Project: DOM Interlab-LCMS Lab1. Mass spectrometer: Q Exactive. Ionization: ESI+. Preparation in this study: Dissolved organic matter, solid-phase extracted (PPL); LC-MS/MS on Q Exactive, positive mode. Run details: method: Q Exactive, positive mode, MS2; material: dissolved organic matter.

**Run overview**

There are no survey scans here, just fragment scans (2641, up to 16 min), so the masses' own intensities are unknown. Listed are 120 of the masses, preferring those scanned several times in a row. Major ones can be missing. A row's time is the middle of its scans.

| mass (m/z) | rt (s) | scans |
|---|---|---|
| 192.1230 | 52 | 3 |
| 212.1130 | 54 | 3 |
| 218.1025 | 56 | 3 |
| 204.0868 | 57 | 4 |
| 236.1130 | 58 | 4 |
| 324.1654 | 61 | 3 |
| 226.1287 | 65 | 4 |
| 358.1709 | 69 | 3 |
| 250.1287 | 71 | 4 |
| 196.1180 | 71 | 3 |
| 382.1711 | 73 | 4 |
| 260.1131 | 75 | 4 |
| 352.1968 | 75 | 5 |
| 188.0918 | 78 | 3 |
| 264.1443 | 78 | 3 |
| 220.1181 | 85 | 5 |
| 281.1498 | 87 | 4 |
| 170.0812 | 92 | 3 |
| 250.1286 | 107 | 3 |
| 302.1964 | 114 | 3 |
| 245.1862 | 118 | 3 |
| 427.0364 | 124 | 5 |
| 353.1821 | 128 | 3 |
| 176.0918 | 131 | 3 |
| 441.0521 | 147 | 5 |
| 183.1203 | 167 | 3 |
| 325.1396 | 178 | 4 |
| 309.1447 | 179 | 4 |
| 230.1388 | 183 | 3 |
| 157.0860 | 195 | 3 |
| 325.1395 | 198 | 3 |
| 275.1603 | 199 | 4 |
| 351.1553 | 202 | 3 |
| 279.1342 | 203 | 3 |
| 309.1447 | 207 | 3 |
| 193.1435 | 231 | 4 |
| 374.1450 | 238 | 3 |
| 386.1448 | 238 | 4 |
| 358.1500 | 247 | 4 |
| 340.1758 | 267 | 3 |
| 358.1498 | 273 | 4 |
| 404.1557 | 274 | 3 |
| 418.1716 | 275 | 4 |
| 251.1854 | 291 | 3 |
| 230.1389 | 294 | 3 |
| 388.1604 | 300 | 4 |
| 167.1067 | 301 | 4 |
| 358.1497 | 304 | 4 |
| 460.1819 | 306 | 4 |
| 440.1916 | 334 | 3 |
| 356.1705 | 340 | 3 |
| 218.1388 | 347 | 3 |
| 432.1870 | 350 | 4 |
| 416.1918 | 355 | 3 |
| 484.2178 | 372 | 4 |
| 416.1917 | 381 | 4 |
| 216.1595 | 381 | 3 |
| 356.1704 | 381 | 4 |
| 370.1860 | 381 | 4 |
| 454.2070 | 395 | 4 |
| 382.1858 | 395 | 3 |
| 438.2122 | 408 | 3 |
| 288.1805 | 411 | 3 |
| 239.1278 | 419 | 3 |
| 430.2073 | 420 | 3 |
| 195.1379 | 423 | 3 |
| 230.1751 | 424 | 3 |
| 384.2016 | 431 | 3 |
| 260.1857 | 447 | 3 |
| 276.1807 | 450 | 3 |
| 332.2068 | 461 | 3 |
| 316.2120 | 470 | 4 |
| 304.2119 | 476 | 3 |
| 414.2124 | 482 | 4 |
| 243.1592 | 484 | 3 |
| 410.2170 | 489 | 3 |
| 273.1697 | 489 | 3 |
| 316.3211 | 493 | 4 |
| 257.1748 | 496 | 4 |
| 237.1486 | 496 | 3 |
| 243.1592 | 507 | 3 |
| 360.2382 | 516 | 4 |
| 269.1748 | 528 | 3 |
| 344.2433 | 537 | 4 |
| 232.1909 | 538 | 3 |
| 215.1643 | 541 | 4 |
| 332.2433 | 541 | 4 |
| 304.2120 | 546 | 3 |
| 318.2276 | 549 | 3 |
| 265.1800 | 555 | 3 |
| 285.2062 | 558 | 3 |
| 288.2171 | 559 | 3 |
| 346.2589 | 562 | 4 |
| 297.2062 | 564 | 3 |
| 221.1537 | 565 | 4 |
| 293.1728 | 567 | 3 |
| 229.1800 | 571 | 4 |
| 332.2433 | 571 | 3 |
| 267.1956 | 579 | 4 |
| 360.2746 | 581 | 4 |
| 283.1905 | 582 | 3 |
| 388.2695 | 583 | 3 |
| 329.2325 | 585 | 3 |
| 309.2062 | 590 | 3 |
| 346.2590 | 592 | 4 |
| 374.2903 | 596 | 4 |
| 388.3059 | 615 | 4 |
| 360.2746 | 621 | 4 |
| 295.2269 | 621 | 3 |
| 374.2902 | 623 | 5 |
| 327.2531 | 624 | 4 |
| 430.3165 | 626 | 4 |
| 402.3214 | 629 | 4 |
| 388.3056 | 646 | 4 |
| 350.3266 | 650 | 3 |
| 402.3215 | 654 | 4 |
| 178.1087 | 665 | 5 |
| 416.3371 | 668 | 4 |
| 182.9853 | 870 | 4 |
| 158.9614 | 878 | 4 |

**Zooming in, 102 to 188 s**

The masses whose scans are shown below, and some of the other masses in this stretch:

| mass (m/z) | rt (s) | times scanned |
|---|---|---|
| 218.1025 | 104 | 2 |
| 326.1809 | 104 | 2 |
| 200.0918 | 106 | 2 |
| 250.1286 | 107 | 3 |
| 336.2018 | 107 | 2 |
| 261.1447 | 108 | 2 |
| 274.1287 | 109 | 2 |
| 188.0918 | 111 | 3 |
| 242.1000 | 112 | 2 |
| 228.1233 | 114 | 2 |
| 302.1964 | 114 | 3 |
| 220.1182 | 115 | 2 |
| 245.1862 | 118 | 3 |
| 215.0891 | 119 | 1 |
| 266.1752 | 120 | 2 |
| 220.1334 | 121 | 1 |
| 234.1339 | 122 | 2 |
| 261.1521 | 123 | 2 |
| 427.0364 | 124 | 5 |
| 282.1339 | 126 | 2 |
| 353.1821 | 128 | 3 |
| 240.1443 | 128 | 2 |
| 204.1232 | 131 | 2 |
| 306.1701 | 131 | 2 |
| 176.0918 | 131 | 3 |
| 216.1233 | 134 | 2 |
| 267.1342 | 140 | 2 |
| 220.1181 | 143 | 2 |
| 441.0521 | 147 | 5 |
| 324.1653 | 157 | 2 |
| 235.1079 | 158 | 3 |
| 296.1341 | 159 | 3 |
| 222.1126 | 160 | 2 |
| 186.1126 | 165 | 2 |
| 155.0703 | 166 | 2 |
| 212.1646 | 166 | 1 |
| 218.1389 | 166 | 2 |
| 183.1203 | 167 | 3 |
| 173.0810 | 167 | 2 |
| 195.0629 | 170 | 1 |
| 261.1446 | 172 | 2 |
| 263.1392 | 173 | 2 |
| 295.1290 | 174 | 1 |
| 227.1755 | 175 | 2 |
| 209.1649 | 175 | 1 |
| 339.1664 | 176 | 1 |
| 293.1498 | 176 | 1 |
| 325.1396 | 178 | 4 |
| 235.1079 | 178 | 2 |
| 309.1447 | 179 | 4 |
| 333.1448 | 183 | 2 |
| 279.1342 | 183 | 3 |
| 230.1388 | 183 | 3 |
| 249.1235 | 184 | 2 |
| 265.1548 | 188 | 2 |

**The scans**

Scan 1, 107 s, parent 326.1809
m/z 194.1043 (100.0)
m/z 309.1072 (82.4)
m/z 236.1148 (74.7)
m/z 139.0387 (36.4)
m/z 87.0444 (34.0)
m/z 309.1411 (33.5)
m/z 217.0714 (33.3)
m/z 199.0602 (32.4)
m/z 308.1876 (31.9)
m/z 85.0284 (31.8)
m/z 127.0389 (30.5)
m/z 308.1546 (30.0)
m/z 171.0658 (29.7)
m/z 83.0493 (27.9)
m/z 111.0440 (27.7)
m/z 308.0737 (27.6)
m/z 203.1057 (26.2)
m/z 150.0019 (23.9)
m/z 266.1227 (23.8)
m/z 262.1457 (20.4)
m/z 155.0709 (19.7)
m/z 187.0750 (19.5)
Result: Best ion formula, uncertain: C13H28NO8+. The call may need more than this one scan.

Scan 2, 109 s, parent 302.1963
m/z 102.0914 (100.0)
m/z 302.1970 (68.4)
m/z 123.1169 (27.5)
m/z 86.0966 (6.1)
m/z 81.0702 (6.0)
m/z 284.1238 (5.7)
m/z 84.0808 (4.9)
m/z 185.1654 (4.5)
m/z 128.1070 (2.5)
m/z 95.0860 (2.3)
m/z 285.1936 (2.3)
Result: [M+H]+ of C15H27NO5; best candidate, uncertain: CC1(C)CC(OC(=O)CCC(=O)O)CC(C)(C)N1CCO. Estimated probability 0.63.
Peak assignments: 302.1970: precursor; 123.1169: C9H15+; 102.0914: C5H12NO+; 86.0966: C5H12N+; 84.0808: C5H10N+; 81.0702: C6H9+
Chance of each structure for C15H27NO5 [M+H]+: CC1(C)CC(OC(=O)CCC(=O)O)CC(C)(C)N1CCO (0.63); CC1(C)CC(O)CC(C)(C)N1CCOC(=O)CCC(=O)O (0.05); CCON1C(C)(C)CC(OC(=O)CCC(=O)O)CC1(C)C (0.04); CC(O)N1C(C)(C)CC(OC(=O)CCC(=O)O)CC1(C)C (0.03); other (0.25)

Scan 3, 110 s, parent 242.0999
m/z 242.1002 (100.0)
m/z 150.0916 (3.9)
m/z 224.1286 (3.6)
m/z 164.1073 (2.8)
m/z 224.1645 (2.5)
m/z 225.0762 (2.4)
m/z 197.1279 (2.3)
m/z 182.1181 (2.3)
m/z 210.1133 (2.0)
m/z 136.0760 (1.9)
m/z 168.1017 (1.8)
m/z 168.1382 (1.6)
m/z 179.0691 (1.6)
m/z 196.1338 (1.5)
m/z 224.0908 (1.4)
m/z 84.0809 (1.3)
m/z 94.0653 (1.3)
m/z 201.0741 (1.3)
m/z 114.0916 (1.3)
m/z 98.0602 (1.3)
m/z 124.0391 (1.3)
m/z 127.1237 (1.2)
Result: The ion is C9H17NNaO5+. This ion alone may not settle the call.

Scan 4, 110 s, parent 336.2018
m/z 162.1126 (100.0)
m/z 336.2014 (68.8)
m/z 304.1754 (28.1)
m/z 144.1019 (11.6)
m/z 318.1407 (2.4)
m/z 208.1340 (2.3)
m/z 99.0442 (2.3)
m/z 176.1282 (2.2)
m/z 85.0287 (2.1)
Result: C15H30NO7+; most likely C15H29NO7 as [M+H]+. No structure assigned. Estimated probability 0.73.
Peak assignments: 336.2014: precursor; 304.1754: C14H26NO6+ loss of CH4O; 162.1126: C7H16NO3+; 144.1019: C7H14NO2+

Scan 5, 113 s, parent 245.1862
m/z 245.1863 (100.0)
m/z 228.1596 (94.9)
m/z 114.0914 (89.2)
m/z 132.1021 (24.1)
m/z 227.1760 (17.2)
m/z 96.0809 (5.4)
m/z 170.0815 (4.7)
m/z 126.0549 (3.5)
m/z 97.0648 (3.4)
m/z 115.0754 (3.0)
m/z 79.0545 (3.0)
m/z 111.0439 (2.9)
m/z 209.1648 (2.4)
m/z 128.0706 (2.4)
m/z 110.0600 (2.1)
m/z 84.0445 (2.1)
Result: [M+H]+ of C12H24N2O3, probably N-(6-aminohexanoyl)-6-aminohexanoic acid, NCCCCCC(=O)NCCCCCC(=O)O. Estimated probability 0.74. Class: Fatty Acyls.
Peak assignments: 245.1863: precursor; 228.1596: C12H22NO3+ loss of NH3; 227.1760: C12H23N2O2+ loss of H2O; 132.1021: C6H14NO2+ (piece *NCCCCCC(=O)O); 114.0914: C6H12NO+ (piece *C(=O)CCCCCN); 96.0809: C6H10N+
Chance of each structure for C12H24N2O3 [M+H]+: N-(6-aminohexanoyl)-6-aminohexanoic acid, NCCCCCC(=O)NCCCCCC(=O)O (0.74); other (0.26)

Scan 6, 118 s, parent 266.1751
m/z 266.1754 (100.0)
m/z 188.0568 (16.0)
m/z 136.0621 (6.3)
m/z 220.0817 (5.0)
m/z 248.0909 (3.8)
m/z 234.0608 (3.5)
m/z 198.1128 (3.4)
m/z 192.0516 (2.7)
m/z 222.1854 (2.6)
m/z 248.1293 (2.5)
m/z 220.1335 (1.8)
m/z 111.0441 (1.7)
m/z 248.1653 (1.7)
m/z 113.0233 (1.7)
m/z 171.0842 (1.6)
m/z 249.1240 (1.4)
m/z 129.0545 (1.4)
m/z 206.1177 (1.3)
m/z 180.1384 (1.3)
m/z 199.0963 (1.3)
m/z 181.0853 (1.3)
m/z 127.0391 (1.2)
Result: Best ion formula, uncertain: C15H24NO3+. The call may need more than this one scan.

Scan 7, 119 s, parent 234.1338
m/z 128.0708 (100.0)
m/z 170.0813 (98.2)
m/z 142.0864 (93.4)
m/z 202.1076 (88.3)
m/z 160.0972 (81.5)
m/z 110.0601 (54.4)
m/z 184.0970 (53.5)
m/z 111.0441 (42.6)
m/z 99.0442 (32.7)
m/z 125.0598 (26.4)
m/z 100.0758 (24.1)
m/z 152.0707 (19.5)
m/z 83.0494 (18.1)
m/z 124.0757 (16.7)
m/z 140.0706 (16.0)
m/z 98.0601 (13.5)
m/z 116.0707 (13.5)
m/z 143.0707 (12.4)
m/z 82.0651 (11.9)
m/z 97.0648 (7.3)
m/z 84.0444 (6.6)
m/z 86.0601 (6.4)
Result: Tentatively N-(4-hydroxy-2,5-dimethoxy-6-methyloxan-3-yl)acetamide, COC1OC(C)C(OC)C(O)C1NC(C)=O or a related isomer (C10H19NO5, [M+H]+). Estimated probability 0.50. Class: Organooxygen compounds.
Peak assignments: 202.1076: C9H16NO4+ loss of CH4O; 184.0970: C9H14NO3+; 170.0813: C8H12NO3+; 160.0972: C7H14NO3+ loss of C3H6O2; 152.0707: C8H10NO2+; 143.0707: C7H11O3+ loss of C3H9NO2; 142.0864: C7H12NO2+ loss of C3H8O3; 140.0706: C7H10NO2+; 128.0708: C6H10NO2+; 125.0598: C7H9O2+; 124.0757: C7H10NO+; 116.0707: C5H10NO2+; 111.0441: C6H7O2+; 110.0601: C6H8NO+; 100.0758: C5H10NO+; 99.0442: C5H7O2+; 98.0601: C5H8NO+; 97.0648: C6H9O+; 86.0601: C4H8NO+; 84.0444: C4H6NO+; 83.0494: C5H7O+; 82.0651: C5H8N+

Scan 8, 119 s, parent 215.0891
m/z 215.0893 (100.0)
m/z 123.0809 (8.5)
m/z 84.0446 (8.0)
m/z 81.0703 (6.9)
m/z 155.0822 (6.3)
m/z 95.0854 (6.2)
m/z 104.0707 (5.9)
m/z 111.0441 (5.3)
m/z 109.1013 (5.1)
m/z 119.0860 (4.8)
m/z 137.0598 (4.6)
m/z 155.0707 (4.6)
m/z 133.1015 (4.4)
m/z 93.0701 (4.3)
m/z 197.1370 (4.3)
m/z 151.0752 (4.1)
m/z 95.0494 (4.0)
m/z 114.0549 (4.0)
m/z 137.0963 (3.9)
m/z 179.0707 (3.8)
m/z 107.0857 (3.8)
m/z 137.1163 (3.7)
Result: Best ion formula, uncertain: C8H16NaO5+. This ion alone may not settle the call.

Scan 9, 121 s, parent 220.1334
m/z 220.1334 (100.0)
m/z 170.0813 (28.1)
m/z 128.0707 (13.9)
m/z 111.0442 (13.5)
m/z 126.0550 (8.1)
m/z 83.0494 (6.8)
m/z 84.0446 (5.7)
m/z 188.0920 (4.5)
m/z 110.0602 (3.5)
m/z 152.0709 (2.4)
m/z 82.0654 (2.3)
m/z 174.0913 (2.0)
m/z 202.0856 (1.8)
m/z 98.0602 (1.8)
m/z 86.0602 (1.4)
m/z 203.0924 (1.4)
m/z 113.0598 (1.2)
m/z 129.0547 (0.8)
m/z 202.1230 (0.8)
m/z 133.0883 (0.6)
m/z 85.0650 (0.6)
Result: C13H18NO2+; most likely C13H17NO2 as [M+H]+. No structure assigned. Estimated probability 0.78.
Peak assignments: 220.1334: precursor; 174.0913: C11H12NO+ loss of C2H6O; 152.0709: C8H10NO2+ loss of C5H8; 128.0707: C6H10NO2+ loss of C7H8; 126.0550: C6H8NO2+ loss of C7H10; 113.0598: C6H9O2+; 111.0442: C6H7O2+; 110.0602: C6H8NO+; 98.0602: C5H8NO+; 86.0602: C4H8NO+; 84.0446: C4H6NO+; 83.0494: C5H7O+; 82.0654: C5H8N+

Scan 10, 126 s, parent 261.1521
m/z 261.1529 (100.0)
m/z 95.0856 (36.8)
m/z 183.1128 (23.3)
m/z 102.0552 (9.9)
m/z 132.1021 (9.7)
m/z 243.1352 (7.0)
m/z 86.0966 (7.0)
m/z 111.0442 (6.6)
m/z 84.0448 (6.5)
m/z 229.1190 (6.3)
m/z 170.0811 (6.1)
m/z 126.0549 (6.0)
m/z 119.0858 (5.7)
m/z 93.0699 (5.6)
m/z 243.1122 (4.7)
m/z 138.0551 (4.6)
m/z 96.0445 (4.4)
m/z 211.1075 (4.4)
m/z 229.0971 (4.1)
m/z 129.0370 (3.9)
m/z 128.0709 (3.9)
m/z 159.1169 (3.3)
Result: Low-mass fragments fit 132.1021 C6H14NO2+, 95.0856 C7H11+.

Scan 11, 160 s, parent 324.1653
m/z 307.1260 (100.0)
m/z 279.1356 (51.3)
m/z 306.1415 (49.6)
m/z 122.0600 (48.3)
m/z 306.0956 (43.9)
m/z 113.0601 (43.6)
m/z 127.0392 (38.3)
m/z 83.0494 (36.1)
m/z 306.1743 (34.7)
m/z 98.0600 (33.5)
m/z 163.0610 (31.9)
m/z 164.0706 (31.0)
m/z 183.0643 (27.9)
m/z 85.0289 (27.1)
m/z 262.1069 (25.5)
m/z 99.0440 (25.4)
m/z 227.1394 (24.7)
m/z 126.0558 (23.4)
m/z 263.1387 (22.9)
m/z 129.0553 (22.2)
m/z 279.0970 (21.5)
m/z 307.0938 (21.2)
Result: Best ion formula, uncertain: C13H26NO8+. The call may need more than this one scan. Estimated probability 0.67.
Peak assignments: 164.0706: C9H10NO2+; 163.0610: C6H11O5+; 129.0553: C6H9O3+; 127.0392: C6H7O3+; 113.0601: C6H9O2+; 99.0440: C5H7O2+; 85.0289: C4H5O2+; 83.0494: C5H7O+

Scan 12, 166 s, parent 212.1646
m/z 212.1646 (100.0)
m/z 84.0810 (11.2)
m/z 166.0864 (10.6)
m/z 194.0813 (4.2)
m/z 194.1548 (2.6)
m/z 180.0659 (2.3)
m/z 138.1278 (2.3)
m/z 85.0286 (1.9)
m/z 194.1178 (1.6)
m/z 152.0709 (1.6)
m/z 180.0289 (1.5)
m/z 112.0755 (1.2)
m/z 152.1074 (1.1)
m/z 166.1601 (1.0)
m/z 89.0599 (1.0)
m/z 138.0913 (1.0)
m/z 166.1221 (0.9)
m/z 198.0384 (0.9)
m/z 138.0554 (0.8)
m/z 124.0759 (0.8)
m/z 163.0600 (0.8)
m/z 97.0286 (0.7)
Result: C12H22NO2+; most likely C12H21NO2 as [M+H]+. No structure assigned.

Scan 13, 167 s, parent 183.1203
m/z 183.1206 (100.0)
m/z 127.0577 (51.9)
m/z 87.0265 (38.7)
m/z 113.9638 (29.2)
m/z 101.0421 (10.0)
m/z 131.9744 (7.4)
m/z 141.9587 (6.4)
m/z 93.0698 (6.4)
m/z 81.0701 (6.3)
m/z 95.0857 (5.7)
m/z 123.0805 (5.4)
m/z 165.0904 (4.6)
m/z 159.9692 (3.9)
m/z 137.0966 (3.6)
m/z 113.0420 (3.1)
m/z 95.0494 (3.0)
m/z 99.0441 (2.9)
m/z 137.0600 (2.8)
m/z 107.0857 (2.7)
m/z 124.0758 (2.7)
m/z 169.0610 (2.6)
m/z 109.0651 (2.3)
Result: Best ion formula, uncertain: C11H19S+. Estimated probability 0.76.
Peak assignments: 183.1206: precursor; 127.0577: C7H11S+ loss of C4H8; 113.0420: C6H9S+ loss of C5H10; 107.0857: C8H11+ loss of C3H8S; 101.0421: C5H9S+ loss of C6H10; 95.0857: C7H11+ loss of C4H8S; 93.0698: C7H9+ loss of C4H10S; 87.0265: C4H7S+ loss of C7H12; 81.0701: C6H9+

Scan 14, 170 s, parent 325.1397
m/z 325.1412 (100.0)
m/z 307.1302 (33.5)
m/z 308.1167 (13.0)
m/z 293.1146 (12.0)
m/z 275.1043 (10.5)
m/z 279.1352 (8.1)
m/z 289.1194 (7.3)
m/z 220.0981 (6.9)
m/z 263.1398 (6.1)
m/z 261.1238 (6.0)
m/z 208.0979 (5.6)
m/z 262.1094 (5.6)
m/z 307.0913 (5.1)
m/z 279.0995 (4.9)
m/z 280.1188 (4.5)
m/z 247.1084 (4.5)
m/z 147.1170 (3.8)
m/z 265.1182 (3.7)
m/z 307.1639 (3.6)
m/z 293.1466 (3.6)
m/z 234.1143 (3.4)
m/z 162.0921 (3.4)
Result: Best ion formula, uncertain: C15H21N2O6+.

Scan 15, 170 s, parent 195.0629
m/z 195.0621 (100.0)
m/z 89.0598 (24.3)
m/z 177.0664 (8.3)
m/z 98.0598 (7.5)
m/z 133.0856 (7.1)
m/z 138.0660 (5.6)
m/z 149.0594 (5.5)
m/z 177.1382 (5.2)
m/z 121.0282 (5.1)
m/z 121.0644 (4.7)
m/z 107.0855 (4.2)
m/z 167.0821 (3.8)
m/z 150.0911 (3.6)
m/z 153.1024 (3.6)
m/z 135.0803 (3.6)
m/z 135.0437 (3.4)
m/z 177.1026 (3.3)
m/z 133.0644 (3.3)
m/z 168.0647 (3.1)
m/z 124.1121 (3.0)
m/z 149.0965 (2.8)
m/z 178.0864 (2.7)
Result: C8H12NaO4+; most likely C8H12O4 as [M+Na]+. No structure assigned.

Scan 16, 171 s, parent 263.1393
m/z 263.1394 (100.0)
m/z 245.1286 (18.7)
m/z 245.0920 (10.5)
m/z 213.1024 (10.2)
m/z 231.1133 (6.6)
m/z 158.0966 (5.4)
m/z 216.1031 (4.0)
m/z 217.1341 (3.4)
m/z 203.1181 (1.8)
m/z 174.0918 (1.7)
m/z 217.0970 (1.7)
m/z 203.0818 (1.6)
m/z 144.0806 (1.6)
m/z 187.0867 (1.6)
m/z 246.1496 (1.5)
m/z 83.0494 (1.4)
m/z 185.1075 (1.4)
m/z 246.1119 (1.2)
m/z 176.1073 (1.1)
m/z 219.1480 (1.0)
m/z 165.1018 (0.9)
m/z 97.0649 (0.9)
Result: C14H19N2O3+; most likely C14H18N2O3 as [M+H]+. No structure assigned. Estimated probability 0.86.
Peak assignments: 263.1394: precursor; 246.1119: C14H16NO3+ loss of NH3; 245.1286: C14H17N2O2+ loss of H2O; 231.1133: C13H15N2O2+ loss of CH4O; 217.1341: C13H17N2O+ loss of CH2O2; 217.0970: C12H13N2O2+ loss of C2H6O; 213.1024: C13H13N2O+; 203.1181: C12H15N2O+ loss of C2H4O2; 203.0818: C11H11N2O2+ loss of C3H8O; 187.0867: C11H11N2O+ loss of C3H8O2; 185.1075: C12H13N2+ loss of C2H6O3; 176.1073: C11H14NO+ loss of C3H5NO2; 174.0918: C11H12NO+ loss of C3H7NO2; 165.1018: C9H13N2O+ loss of C5H6O2; 158.0966: C11H12N+; 144.0806: C10H10N+; 97.0649: C6H9O+; 83.0494: C5H7O+

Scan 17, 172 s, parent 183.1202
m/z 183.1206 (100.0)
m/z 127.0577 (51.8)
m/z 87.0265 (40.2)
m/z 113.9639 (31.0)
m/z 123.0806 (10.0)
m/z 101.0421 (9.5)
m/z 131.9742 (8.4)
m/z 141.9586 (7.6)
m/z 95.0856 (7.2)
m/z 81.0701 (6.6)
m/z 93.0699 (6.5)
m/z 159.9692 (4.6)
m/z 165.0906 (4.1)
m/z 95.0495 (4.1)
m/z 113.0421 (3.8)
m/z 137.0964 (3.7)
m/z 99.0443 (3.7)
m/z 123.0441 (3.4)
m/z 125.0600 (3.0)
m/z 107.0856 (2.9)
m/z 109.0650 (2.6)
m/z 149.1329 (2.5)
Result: Best ion formula, uncertain: C11H19S+. Estimated probability 0.76.
Peak assignments: 183.1206: precursor; 149.1329: C11H17+ loss of H2S; 127.0577: C7H11S+ loss of C4H8; 113.0421: C6H9S+ loss of C5H10; 107.0856: C8H11+ loss of C3H8S; 101.0421: C5H9S+ loss of C6H10; 95.0856: C7H11+ loss of C4H8S; 93.0699: C7H9+ loss of C4H10S; 87.0265: C4H7S+ loss of C7H12; 81.0701: C6H9+

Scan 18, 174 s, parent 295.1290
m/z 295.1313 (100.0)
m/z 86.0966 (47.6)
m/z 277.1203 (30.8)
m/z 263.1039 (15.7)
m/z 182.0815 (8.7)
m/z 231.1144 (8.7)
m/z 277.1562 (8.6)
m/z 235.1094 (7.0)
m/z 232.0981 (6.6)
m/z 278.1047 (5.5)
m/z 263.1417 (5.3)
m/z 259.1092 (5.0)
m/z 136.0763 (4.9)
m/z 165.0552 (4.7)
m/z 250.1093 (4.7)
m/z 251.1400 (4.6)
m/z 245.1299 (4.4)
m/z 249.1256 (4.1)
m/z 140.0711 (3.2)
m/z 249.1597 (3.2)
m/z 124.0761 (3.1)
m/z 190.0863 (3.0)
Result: Losses from the precursor: CH4O to 263.1039, 2 H2O to 259.1092. Low-mass fragments fit 140.0711 C7H10NO2+, 136.0763 C8H10NO+, 124.0761 C7H10NO+, 86.0966 C5H12N+.

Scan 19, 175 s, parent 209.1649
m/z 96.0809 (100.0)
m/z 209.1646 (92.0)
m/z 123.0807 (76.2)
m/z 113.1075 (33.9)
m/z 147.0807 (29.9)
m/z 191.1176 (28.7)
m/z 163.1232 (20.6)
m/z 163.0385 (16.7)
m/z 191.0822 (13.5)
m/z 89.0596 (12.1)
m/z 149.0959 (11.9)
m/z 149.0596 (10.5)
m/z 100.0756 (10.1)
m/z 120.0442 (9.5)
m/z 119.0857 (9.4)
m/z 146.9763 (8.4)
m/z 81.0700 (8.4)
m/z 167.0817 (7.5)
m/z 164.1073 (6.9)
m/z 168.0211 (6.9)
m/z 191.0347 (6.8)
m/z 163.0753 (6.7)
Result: Best ion formula, uncertain: C12H21N2O+. Estimated probability 0.75.
Peak assignments: 209.1646: precursor; 164.1073: C10H14NO+ loss of C2H7N; 163.1232: C10H15N2+ loss of C2H6O; 149.0959: C10H13O+ loss of C2H8N2; 123.0807: C8H11O+ loss of C4H10N2; 119.0857: C9H11+ loss of C3H10N2O; 113.1075: C6H13N2+ loss of C6H8O; 100.0756: C5H10NO+; 96.0809: C6H10N+; 81.0700: C6H9+

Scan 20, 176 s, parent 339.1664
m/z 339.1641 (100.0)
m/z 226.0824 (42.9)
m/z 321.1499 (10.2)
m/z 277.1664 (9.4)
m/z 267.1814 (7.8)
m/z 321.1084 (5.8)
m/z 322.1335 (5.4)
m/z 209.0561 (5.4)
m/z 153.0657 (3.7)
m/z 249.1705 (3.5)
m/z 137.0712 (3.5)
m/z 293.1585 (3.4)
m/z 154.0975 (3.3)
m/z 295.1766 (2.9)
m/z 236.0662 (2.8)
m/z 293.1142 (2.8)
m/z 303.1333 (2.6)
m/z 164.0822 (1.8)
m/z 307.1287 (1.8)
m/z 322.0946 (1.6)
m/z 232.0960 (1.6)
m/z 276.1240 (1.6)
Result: Candidate ion formulas, none certain: C15H23N4O5+ 0.59. The first would be C15H22N4O5 as [M+H]+. Under C15H23N4O5+: assigned product ions: 295.1766 C14H23N4O3+, 293.1142 C14H17N2O5+, 277.1664 C14H21N4O2+, 267.1814 C13H23N4O2+, 249.1705 C13H21N4O+, 236.0662 C10H10N3O4+, 226.0824 C9H12N3O4+, 209.0561 C9H9N2O4+, 164.0822 C8H10N3O+, 154.0975 C7H12N3O+, 153.0657 C7H9N2O2+, 137.0712 C7H9N2O+.

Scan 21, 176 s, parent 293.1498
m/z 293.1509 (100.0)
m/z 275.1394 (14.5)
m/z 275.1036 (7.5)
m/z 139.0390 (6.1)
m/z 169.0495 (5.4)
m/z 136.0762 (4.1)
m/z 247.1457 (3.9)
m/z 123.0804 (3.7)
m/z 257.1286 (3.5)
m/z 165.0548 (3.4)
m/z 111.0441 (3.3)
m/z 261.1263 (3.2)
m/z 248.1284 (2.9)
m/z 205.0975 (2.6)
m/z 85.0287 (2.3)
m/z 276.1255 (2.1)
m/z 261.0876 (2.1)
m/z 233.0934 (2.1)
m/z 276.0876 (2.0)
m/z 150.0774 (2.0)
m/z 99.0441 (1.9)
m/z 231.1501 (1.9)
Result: Best ion formula, uncertain: C15H21N2O4+. Estimated probability 0.89.
Peak assignments: 293.1509: precursor; 275.1394: C15H19N2O3+ loss of H2O; 257.1286: C15H17N2O2+ loss of 2 H2O; 248.1284: C14H18NO3+ loss of CH3NO; 231.1501: C14H19N2O+ loss of CH2O3; 205.0975: C11H13N2O2+ loss of C4H8O2; 169.0495: C8H9O4+; 165.0548: C9H9O3+; 139.0390: C7H7O3+; 136.0762: C8H10NO+; 123.0804: C8H11O+; 111.0441: C6H7O2+; 99.0441: C5H7O2+; 85.0287: C4H5O2+

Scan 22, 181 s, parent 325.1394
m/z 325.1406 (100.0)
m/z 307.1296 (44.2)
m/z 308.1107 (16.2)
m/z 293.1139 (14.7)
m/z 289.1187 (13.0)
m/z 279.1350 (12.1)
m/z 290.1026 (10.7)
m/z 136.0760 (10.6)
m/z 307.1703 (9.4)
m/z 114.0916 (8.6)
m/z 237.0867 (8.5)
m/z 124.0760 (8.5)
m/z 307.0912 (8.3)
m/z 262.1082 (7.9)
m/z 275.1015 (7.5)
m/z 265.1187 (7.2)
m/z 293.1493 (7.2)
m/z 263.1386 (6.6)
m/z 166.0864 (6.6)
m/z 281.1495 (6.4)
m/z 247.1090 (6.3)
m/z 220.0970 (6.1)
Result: C15H21N2O6+; most likely C15H20N2O6 as [M+H]+. No structure assigned. Estimated probability 0.71.
Peak assignments: 325.1406: precursor; 307.1296: C15H19N2O5+ loss of H2O; 293.1139: C14H17N2O5+ loss of CH4O; 290.1026: C15H16NO5+ loss of H2O + NH3; 289.1187: C15H17N2O4+ loss of 2 H2O; 281.1495: C14H21N2O4+ loss of CO2; 279.1350: C14H19N2O4+ loss of CH2O2; 265.1187: C13H17N2O4+ loss of C2H4O2; 263.1386: C14H19N2O3+ loss of CH2O3; 262.1082: C14H16NO4+ loss of CH5NO2; 237.0867: C11H13N2O4+ loss of C4H8O2; 220.0970: C12H14NO3+; 166.0864: C9H12NO2+; 136.0760: C8H10NO+; 124.0760: C7H10NO+; 114.0916: C6H12NO+

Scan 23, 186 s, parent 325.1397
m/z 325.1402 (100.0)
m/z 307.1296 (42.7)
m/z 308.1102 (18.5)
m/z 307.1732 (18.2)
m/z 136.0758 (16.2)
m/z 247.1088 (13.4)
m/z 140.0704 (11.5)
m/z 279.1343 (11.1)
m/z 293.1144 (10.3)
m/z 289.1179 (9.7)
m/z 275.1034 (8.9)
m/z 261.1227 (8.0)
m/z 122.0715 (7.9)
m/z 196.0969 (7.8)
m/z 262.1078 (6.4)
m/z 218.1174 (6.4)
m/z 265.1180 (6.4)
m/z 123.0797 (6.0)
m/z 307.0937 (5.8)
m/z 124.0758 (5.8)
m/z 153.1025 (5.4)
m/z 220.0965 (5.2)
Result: C15H21N2O6+; most likely C15H20N2O6 as [M+H]+. No structure assigned. Estimated probability 0.71.
Peak assignments: 325.1402: precursor; 307.1296: C15H19N2O5+ loss of H2O; 293.1144: C14H17N2O5+ loss of CH4O; 289.1179: C15H17N2O4+ loss of 2 H2O; 279.1343: C14H19N2O4+ loss of CH2O2; 275.1034: C14H15N2O4+; 265.1180: C13H17N2O4+ loss of C2H4O2; 262.1078: C14H16NO4+ loss of CH5NO2; 261.1227: C14H17N2O3+ loss of CH2O2 + H2O; 247.1088: C13H15N2O3+ loss of C2H6O3; 220.0965: C12H14NO3+; 218.1174: C13H16NO2+; 196.0969: C10H14NO3+; 153.1025: C8H13N2O+; 140.0704: C7H10NO2+; 136.0758: C8H10NO+; 124.0758: C7H10NO+; 123.0797: C8H11O+

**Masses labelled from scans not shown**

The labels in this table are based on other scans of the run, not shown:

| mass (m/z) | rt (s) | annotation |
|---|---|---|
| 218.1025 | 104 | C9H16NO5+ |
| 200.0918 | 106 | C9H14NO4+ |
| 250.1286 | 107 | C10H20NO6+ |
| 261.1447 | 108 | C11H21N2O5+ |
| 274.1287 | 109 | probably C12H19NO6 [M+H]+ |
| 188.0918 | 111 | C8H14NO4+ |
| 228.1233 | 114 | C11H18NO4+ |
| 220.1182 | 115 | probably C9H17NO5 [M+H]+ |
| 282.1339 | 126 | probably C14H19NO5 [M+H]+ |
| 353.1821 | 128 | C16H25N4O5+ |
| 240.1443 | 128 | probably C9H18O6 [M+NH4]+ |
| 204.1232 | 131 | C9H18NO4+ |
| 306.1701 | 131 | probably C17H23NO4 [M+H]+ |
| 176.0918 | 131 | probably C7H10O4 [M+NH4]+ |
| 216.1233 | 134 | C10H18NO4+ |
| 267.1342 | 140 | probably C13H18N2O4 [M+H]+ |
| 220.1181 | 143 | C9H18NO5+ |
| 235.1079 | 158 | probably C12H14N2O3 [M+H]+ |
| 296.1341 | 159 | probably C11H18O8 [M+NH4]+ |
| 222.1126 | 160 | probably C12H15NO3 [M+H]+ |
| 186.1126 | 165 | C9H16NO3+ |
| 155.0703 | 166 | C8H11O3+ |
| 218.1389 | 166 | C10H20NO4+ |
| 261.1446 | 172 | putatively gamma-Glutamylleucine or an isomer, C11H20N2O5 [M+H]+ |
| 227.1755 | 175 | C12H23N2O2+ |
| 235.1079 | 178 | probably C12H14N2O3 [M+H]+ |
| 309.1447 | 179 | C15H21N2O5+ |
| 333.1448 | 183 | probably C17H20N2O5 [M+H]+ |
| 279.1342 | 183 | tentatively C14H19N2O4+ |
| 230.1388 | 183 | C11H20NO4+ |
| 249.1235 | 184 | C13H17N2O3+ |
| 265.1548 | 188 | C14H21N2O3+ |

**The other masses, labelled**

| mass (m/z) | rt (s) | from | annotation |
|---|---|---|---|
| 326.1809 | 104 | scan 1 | tentatively C13H28NO8+ |
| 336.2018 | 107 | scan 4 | probably C15H29NO7 [M+H]+ |
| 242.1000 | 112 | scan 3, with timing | probably [M+Na]+ of the molecule that gives 220.1182 (C9H17NO5) |
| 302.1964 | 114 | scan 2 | tentatively CC1(C)CC(OC(=O)CCC(=O)O)CC(C)(C)N1CCO, C15H27NO5 [M+H]+, usually a lab contaminant |
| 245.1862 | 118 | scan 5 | likely N-(6-aminohexanoyl)-6-aminohexanoic acid, C12H24N2O3 [M+H]+, usually a lab contaminant |
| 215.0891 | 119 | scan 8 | tentatively C8H16NaO5+ |
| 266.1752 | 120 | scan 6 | tentatively C15H24NO3+ |
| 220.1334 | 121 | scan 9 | probably C13H17NO2 [M+H]+ |
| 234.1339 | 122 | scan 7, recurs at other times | tentatively N-(4-hydroxy-2,5-dimethoxy-6-methyloxan-3-yl)acetamide or an isomer, C10H19NO5 [M+H]+ (perhaps background, or a peak's tail) |
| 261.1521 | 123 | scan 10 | unknown |
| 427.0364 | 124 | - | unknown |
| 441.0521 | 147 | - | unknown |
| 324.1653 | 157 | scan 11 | tentatively C13H26NO8+ |
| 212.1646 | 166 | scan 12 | probably C12H21NO2 [M+H]+ |
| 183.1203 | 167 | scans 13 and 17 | tentatively C11H19S+ |
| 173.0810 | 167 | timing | probably [M+H]+ of the molecule that gives 195.0629 (C8H12O4) |
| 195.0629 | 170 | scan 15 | probably C8H12O4 [M+Na]+ |
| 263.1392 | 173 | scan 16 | probably C14H18N2O3 [M+H]+ |
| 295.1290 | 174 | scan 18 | unknown |
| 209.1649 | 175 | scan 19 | tentatively C12H21N2O+ |
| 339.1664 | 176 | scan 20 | unknown |
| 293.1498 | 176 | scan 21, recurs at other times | tentatively C15H21N2O4+ (perhaps background, or a peak's tail) |
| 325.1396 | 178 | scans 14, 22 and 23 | probably C15H20N2O6 [M+H]+ |

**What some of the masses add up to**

- At 115 s, 2 masses probably come from one molecule, C9H17NO5: 220.1182 [M+H]+ and 242.1000 [M+Na]+.
- At 170 s, 2 masses probably come from one molecule, C8H12O4: 195.0629 [M+Na]+ and 173.0810 [M+H]+.